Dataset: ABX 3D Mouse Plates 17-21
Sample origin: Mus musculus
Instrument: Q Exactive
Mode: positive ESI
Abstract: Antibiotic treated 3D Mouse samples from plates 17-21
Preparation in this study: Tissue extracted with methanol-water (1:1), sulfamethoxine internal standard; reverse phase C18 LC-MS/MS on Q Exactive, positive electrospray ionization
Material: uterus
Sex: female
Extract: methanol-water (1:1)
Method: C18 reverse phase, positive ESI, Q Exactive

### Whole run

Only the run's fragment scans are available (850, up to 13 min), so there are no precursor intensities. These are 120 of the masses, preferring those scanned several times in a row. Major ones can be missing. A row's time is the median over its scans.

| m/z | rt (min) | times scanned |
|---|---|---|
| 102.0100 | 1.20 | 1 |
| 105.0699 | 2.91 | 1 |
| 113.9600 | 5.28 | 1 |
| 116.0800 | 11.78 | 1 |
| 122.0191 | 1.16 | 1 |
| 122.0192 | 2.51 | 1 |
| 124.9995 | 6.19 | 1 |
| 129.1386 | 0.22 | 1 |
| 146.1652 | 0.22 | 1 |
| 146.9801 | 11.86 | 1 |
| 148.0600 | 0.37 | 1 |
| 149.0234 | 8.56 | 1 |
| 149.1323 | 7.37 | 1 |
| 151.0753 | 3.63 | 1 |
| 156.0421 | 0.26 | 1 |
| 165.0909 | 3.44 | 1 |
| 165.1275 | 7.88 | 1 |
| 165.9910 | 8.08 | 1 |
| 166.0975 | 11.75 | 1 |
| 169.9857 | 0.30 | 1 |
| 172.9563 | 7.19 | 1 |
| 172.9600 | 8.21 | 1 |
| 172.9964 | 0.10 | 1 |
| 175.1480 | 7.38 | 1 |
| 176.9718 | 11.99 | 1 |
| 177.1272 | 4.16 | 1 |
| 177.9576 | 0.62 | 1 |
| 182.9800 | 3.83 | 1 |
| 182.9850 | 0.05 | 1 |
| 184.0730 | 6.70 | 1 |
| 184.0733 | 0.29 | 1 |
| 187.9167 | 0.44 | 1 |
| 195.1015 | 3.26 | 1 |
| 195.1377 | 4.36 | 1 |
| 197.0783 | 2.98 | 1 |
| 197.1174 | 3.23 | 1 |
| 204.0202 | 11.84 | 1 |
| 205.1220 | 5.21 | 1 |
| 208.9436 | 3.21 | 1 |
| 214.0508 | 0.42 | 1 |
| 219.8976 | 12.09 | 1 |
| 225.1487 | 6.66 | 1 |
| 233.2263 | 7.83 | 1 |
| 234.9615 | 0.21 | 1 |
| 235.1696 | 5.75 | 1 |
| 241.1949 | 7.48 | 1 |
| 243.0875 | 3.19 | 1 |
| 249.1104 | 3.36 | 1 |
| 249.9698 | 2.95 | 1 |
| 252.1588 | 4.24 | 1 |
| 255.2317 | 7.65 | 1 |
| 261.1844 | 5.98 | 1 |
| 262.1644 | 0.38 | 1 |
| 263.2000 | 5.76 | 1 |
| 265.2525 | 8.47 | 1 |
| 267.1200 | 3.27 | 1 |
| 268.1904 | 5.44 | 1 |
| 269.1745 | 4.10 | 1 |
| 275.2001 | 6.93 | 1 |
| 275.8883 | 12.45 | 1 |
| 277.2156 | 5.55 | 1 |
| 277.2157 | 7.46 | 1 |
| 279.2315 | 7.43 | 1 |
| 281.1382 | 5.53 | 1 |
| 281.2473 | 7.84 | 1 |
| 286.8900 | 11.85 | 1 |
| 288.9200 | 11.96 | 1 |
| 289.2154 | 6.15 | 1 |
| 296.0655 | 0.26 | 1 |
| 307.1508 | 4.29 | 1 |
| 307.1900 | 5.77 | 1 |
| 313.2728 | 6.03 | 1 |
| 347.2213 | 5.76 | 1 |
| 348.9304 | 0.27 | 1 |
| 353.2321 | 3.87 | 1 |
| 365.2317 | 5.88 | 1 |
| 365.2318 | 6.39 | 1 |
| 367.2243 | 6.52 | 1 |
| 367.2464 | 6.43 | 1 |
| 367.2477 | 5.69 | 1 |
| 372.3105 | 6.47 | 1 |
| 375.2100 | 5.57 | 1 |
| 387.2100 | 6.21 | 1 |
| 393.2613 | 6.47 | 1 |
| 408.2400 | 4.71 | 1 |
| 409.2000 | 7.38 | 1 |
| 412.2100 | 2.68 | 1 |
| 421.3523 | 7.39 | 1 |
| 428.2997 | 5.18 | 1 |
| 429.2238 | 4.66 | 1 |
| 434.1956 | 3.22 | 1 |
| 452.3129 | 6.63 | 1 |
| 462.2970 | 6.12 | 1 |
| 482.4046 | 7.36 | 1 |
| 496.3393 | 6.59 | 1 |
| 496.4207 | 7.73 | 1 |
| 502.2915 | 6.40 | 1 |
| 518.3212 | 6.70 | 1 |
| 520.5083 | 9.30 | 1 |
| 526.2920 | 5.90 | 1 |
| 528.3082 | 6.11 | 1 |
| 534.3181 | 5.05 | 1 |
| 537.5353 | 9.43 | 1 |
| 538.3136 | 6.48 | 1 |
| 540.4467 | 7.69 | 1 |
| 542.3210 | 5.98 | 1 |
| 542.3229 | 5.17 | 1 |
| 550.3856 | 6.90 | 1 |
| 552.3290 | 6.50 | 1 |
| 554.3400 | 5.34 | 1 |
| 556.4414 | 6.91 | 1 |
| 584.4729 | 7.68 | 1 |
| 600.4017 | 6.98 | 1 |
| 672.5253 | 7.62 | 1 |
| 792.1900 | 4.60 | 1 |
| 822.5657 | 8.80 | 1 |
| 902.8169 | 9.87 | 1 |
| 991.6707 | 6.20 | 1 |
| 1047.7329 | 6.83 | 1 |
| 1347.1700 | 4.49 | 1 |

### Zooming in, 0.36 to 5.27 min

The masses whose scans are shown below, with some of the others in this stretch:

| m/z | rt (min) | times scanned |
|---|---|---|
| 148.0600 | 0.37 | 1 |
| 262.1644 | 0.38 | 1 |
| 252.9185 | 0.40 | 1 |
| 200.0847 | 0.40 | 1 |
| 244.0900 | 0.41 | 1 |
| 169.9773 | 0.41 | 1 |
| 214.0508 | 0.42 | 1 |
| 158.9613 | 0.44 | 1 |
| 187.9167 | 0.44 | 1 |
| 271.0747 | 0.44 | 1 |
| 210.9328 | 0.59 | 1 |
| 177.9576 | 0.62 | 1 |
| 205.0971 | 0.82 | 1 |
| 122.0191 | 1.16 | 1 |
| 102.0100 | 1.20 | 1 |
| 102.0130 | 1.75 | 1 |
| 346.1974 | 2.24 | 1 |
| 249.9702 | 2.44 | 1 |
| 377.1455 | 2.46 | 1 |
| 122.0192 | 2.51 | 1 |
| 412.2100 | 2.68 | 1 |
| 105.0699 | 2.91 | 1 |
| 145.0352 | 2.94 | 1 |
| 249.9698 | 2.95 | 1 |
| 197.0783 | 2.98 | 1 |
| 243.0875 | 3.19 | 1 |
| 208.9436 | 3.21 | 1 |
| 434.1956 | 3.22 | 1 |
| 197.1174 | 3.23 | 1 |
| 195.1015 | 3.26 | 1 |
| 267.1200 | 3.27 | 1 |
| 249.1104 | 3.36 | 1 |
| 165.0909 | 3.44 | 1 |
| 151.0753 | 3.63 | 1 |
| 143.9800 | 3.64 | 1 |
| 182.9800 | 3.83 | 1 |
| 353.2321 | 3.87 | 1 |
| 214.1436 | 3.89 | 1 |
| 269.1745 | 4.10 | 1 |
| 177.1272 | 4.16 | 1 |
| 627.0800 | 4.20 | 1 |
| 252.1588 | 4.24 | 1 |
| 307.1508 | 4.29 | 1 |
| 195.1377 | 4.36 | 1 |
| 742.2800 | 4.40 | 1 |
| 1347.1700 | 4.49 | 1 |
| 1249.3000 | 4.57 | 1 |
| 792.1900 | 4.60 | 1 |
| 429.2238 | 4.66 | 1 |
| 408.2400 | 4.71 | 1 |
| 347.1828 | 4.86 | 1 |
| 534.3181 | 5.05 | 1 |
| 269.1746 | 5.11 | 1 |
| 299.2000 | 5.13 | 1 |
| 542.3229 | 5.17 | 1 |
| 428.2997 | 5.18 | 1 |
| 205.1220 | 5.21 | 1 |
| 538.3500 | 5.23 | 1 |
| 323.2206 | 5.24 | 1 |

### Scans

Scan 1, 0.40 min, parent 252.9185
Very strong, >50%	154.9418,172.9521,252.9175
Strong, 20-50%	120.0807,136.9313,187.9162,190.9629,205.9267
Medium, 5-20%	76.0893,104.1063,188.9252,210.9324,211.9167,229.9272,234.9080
Reads as inorganic or metal-containing ion. Confidence 0.80.

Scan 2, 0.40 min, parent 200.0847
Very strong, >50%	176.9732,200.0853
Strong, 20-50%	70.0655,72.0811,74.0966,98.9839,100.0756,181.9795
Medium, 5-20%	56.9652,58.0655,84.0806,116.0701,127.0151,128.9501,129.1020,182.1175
Small ions: 100.0756 C5H10NO+, 84.0806 C5H10N+, 74.0966 C4H12N+, 72.0811 C4H10N+, 70.0655 C4H8N+, 58.0655 C3H8N+. No formula scored well. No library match.

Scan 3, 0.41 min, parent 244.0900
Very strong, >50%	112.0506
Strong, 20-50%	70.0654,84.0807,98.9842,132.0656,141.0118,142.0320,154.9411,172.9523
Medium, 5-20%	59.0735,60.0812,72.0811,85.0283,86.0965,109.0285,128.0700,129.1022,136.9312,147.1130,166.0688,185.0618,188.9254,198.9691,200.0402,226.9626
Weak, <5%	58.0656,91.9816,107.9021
Ion formula probably C7H15N3NaO5+. Another ion of the same compound would help confirm this. Confidence 0.57.
Peak formulas, by exact mass: 147.1130 C6H15N2O2+; 132.0656 C5H10NO3+; 129.1022 C6H13N2O+; 128.0700 C6H10NO2+; 112.0506 C4H6N3O+; 109.0285 C6H5O2+; 86.0965 C5H12N+; 85.0283 C4H5O2+; 84.0807 C5H10N+; 72.0811 C4H10N+; 70.0654 C4H8N+; 60.0812 C3H10N+; 58.0656 C3H8N+

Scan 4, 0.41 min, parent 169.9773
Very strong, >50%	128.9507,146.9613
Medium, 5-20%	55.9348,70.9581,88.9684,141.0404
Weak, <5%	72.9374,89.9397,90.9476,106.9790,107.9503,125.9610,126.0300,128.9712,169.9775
Reads as inorganic or metal-containing ion. Confidence 0.80.

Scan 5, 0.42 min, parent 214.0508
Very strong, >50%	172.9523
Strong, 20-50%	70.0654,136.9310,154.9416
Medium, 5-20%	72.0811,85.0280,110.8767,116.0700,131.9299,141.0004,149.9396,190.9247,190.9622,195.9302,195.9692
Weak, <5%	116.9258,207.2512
Reads as inorganic or metal-containing ion. Confidence 0.80.

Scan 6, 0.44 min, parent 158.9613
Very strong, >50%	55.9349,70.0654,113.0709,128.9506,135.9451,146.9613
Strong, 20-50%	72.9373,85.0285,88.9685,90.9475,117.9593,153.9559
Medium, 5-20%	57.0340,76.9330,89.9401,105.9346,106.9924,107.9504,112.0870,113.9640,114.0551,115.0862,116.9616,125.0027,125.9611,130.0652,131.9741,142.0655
Reads as salt cluster ion. Confidence 0.80.

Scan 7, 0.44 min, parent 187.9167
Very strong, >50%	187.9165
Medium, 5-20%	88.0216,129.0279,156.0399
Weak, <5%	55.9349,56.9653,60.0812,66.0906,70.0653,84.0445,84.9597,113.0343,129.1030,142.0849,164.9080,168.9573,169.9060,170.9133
Neutral losses: H2O to 169.9060. No formula scored well. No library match.

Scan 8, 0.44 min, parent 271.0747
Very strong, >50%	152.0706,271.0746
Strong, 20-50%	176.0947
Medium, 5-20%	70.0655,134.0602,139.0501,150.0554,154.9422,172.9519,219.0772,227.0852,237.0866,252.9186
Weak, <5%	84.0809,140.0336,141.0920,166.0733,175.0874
Ion formula probably C11H15N2O4S+. Confidence 0.75.
Structure candidates for C11H14N2O4S [M+H]+, most likely first: Cc1ncc(CO)c(C2NC(C(=O)O)CS2)c1O, p=38%; not listed, p=62%
Peak formulas, by exact mass: 271.0746 C11H15N2O4S+ precursor; 237.0866 C11H13N2O4+; 227.0852 C10H15N2O2S+; 219.0772 C11H11N2O3+; 176.0947 C10H12N2O+•; 175.0874 C10H11N2O+; 152.0706 C8H10NO2+; 150.0554 C8H8NO2+; 140.0336 C6H6NO3+; 139.0501 C6H7N2O2+; 134.0602 C8H8NO+; 70.0655 C4H8N+

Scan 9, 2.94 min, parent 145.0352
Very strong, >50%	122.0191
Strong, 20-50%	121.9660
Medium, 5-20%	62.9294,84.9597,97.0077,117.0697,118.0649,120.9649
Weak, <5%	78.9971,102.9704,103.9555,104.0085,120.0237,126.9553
No formula scored well. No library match.

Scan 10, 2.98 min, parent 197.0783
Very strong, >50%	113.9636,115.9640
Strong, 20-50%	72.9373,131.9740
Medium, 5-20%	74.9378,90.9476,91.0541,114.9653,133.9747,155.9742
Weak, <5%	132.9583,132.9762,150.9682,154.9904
Reads as inorganic or metal-containing ion. Confidence 0.80.

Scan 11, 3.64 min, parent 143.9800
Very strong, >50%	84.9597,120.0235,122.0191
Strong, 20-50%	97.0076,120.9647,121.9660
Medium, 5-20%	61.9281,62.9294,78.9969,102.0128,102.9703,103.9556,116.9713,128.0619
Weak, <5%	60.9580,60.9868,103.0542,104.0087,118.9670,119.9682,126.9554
Reads as inorganic or metal-containing ion. Confidence 0.80.

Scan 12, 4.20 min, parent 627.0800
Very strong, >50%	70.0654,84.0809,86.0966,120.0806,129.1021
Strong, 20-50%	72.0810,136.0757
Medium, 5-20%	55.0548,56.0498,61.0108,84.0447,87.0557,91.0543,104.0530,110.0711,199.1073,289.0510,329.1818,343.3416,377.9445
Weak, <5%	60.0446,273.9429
Small ions: 136.0757 C8H10NO+, 129.1021 C6H13N2O+, 120.0806 C8H10N+, 110.0711 C5H8N3+, 91.0543 C7H7+, 87.0557 C3H7N2O+, 86.0966 C5H12N+, 84.0809 C5H10N+, 84.0447 C4H6NO+, 72.0810 C4H10N+, 70.0654 C4H8N+, 56.0498 C3H6N+, 55.0548 C4H7+. No formula scored well. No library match.

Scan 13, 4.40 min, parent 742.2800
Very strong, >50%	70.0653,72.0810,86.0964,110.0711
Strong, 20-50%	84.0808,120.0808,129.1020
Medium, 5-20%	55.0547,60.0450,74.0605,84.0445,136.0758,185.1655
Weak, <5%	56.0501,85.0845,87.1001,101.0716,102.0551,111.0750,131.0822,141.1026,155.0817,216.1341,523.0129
Small ions: 136.0758 C8H10NO+, 129.1020 C6H13N2O+, 120.0808 C8H10N+, 110.0711 C5H8N3+, 86.0964 C5H12N+, 84.0808 C5H10N+, 84.0445 C4H6NO+, 74.0605 C3H8NO+, 72.0810 C4H10N+, 70.0653 C4H8N+, 60.0450 C2H6NO+, 55.0547 C4H7+. No formula scored well. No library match.

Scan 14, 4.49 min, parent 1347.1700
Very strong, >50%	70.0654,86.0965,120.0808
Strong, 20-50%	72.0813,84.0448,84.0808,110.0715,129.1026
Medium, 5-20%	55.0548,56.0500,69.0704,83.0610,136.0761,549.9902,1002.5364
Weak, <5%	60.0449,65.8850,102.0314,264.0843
Small ions: 136.0761 C8H10NO+, 129.1026 C6H13N2O+, 120.0808 C8H10N+, 86.0965 C5H12N+, 84.0808 C5H10N+, 84.0448 C4H6NO+, 83.0610 C4H7N2+, 72.0813 C4H10N+, 70.0654 C4H8N+, 69.0704 C5H9+, 56.0500 C3H6N+, 55.0548 C4H7+. No formula scored well. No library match.

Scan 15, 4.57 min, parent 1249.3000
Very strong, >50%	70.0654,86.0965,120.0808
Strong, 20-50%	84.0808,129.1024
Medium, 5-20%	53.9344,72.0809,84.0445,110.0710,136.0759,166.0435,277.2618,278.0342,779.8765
Small ions: 136.0759 C8H10NO+, 129.1024 C6H13N2O+, 120.0808 C8H10N+, 110.0710 C5H8N3+, 86.0965 C5H12N+, 84.0808 C5H10N+, 84.0445 C4H6NO+, 72.0809 C4H10N+, 70.0654 C4H8N+. No formula scored well. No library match.

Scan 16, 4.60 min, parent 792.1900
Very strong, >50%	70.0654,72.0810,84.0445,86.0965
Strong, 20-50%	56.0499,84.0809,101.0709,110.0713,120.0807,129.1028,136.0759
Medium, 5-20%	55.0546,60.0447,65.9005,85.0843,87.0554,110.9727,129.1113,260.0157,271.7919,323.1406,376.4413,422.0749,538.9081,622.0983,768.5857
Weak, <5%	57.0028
Small ions: 136.0759 C8H10NO+, 129.1028 C6H13N2O+, 120.0807 C8H10N+, 110.0713 C5H8N3+, 101.0709 C4H9N2O+, 87.0554 C3H7N2O+, 86.0965 C5H12N+, 84.0809 C5H10N+, 84.0445 C4H6NO+, 72.0810 C4H10N+, 70.0654 C4H8N+, 60.0447 C2H6NO+, 56.0499 C3H6N+, 55.0546 C4H7+. No formula scored well. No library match.

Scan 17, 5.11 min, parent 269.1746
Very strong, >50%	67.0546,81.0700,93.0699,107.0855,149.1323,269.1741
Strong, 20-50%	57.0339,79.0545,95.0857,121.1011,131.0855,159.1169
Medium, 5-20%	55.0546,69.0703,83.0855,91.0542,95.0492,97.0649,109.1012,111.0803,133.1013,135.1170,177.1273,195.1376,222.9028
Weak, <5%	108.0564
The ion is C15H25O4+. Confidence 1.00.
Peak formulas, by exact mass: 269.1741 C15H25O4+ precursor; 195.1376 C12H19O2+; 177.1273 C12H17O+; 159.1169 C12H15+; 149.1323 C11H17+; 135.1170 C10H15+; 133.1013 C10H13+; 131.0855 C10H11+; 121.1011 C9H13+; 111.0803 C7H11O+; 109.1012 C8H13+; 107.0855 C8H11+; 97.0649 C6H9O+; 95.0857 C7H11+; 95.0492 C6H7O+; 93.0699 C7H9+; 91.0542 C7H7+; 83.0855 C6H11+; 81.0700 C6H9+; 79.0545 C6H7+; 69.0703 C5H9+; 67.0546 C5H7+; 57.0339 C3H5O+; 55.0546 C4H7+

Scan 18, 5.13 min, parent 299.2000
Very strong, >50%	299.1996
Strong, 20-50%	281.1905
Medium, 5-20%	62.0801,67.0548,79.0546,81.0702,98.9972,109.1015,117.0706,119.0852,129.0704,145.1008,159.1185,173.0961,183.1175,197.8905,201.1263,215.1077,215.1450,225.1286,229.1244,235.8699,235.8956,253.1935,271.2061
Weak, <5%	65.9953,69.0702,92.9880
The ion is C20H27O2+. Confidence 0.99.
Peak formulas, by exact mass: 299.1996 C20H27O2+ precursor; 281.1905 C20H25O+; 271.2061 C19H27O+; 183.1175 C14H15+; 173.0961 C12H13O+; 145.1008 C11H13+; 129.0704 C10H9+; 119.0852 C9H11+; 117.0706 C9H9+; 109.1015 C8H13+; 81.0702 C6H9+; 79.0546 C6H7+; 69.0702 C5H9+; 67.0548 C5H7+

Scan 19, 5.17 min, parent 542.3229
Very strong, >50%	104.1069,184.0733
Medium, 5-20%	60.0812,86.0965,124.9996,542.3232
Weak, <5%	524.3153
[M+H]+ of LPC 20:5, C28H48NO7P (rule-based lipid annotation). Double-bond position and branching are not determined.
Peak formulas, by exact mass: 542.3232 C28H49NO7P+ precursor; 184.0733 C5H15NO4P+; 124.9996 C2H6O4P+; 104.1069 C5H14NO+; 86.0965 C5H12N+; 60.0812 C3H10N+

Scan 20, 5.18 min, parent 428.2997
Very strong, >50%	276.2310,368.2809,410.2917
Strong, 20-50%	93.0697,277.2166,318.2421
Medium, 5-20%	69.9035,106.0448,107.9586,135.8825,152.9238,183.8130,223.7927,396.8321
The ion is C23H42NO6+. Confidence 0.97.
Peak formulas, by exact mass: 410.2917 C23H40NO5+; 368.2809 C21H38NO4+; 318.2421 C20H32NO2+; 277.2166 C18H29O2+; 276.2310 C18H30NO+; 93.0697 C7H9+

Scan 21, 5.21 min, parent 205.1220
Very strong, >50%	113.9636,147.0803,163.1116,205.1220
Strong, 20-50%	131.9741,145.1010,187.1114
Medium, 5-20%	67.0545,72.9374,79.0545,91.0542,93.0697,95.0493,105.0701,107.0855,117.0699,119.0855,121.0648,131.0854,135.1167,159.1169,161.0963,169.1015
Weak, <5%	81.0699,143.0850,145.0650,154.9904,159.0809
The ion is C13H17O2+. Confidence 0.99.
Peak formulas, by exact mass: 205.1220 C13H17O2+ precursor; 187.1114 C13H15O+; 169.1015 C13H13+; 163.1116 C11H15O+; 161.0963 C11H13O+; 159.1169 C12H15+; 147.0803 C10H11O+; 145.1010 C11H13+; 135.1167 C10H15+; 131.0854 C10H11+; 121.0648 C8H9O+; 119.0855 C9H11+; 117.0699 C9H9+; 107.0855 C8H11+; 105.0701 C8H9+; 95.0493 C6H7O+; 93.0697 C7H9+; 91.0542 C7H7+; 79.0545 C6H7+; 67.0545 C5H7+

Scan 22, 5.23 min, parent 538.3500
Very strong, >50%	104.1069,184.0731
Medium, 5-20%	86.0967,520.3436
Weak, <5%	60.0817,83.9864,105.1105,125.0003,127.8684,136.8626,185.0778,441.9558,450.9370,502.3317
[M+H]+ of LPC 18:1;O, C26H52NO8P. Confidence 0.91.
Peak formulas, by exact mass: 184.0731 C5H15NO4P+; 125.0003 C2H6O4P+; 104.1069 C5H14NO+; 86.0967 C5H12N+

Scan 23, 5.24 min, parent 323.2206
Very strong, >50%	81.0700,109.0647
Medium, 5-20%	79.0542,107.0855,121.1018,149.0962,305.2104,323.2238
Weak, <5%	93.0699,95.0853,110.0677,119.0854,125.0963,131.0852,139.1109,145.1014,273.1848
The ion is C19H31O4+. Confidence 0.99.
Peak formulas, by exact mass: 323.2238 C19H31O4+ precursor; 305.2104 C19H29O3+; 149.0962 C10H13O+; 121.1018 C9H13+; 109.0647 C7H9O+; 107.0855 C8H11+; 81.0700 C6H9+; 79.0542 C6H7+

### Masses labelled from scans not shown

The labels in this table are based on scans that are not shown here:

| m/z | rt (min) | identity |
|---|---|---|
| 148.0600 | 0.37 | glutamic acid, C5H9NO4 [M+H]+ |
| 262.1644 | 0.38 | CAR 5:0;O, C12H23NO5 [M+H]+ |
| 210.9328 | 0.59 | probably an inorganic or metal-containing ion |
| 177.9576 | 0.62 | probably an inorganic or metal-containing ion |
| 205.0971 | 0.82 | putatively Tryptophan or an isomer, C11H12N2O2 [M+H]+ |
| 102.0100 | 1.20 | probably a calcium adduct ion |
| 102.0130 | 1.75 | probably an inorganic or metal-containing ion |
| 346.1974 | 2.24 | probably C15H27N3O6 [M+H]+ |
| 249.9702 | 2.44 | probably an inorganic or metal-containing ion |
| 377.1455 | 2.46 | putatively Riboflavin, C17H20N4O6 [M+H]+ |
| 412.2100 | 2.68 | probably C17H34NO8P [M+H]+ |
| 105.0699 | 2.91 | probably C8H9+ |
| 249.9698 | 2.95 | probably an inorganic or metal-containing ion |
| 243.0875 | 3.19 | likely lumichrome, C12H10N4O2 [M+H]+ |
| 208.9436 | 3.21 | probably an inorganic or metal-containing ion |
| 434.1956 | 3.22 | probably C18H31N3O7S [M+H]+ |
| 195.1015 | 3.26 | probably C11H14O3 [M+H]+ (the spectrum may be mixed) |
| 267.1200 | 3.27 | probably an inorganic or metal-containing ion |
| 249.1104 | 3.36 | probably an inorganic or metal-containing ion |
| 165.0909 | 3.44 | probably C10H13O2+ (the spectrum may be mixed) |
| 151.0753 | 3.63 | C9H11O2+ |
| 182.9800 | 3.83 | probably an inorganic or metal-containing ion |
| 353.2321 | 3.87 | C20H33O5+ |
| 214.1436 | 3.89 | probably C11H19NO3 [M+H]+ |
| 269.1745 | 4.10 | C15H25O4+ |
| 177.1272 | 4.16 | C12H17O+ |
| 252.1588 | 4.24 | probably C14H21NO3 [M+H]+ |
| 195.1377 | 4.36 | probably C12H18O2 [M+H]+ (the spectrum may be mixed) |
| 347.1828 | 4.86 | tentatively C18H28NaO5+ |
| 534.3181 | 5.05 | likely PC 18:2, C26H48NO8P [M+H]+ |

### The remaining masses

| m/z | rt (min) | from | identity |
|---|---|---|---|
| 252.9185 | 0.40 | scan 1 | probably an inorganic or metal-containing ion |
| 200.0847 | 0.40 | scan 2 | unknown |
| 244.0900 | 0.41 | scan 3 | tentatively C7H15N3NaO5+ |
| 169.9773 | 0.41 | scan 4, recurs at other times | probably an inorganic or metal-containing ion (perhaps background, or a peak's tail) |
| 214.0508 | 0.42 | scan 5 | probably an inorganic or metal-containing ion |
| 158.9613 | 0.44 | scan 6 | probably a salt cluster ion |
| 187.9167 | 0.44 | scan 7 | unknown |
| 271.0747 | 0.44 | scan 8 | tentatively C11H15N2O4S+ |
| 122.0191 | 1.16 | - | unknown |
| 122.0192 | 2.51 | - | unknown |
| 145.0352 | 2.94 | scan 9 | unknown |
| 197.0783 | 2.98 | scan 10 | probably an inorganic or metal-containing ion |
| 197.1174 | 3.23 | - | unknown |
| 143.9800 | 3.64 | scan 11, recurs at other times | probably an inorganic or metal-containing ion (perhaps background, or a peak's tail) |
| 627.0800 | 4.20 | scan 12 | unknown |
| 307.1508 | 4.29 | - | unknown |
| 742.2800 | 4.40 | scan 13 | unknown |
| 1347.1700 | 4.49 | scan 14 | unknown |
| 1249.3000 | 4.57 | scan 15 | unknown |
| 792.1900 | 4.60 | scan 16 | unknown |
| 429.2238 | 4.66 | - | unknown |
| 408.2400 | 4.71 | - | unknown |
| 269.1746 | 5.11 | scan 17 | C15H25O4+ |
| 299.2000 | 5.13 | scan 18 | C20H27O2+ |
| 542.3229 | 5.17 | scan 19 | LPC 20:5, C28H48NO7P [M+H]+ |
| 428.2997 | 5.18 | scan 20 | C23H42NO6+ |
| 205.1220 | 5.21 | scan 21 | C13H17O2+ |
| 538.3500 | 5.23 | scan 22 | LPC 18:1;O, C26H52NO8P [M+H]+ |
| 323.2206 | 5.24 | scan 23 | C19H31O4+ |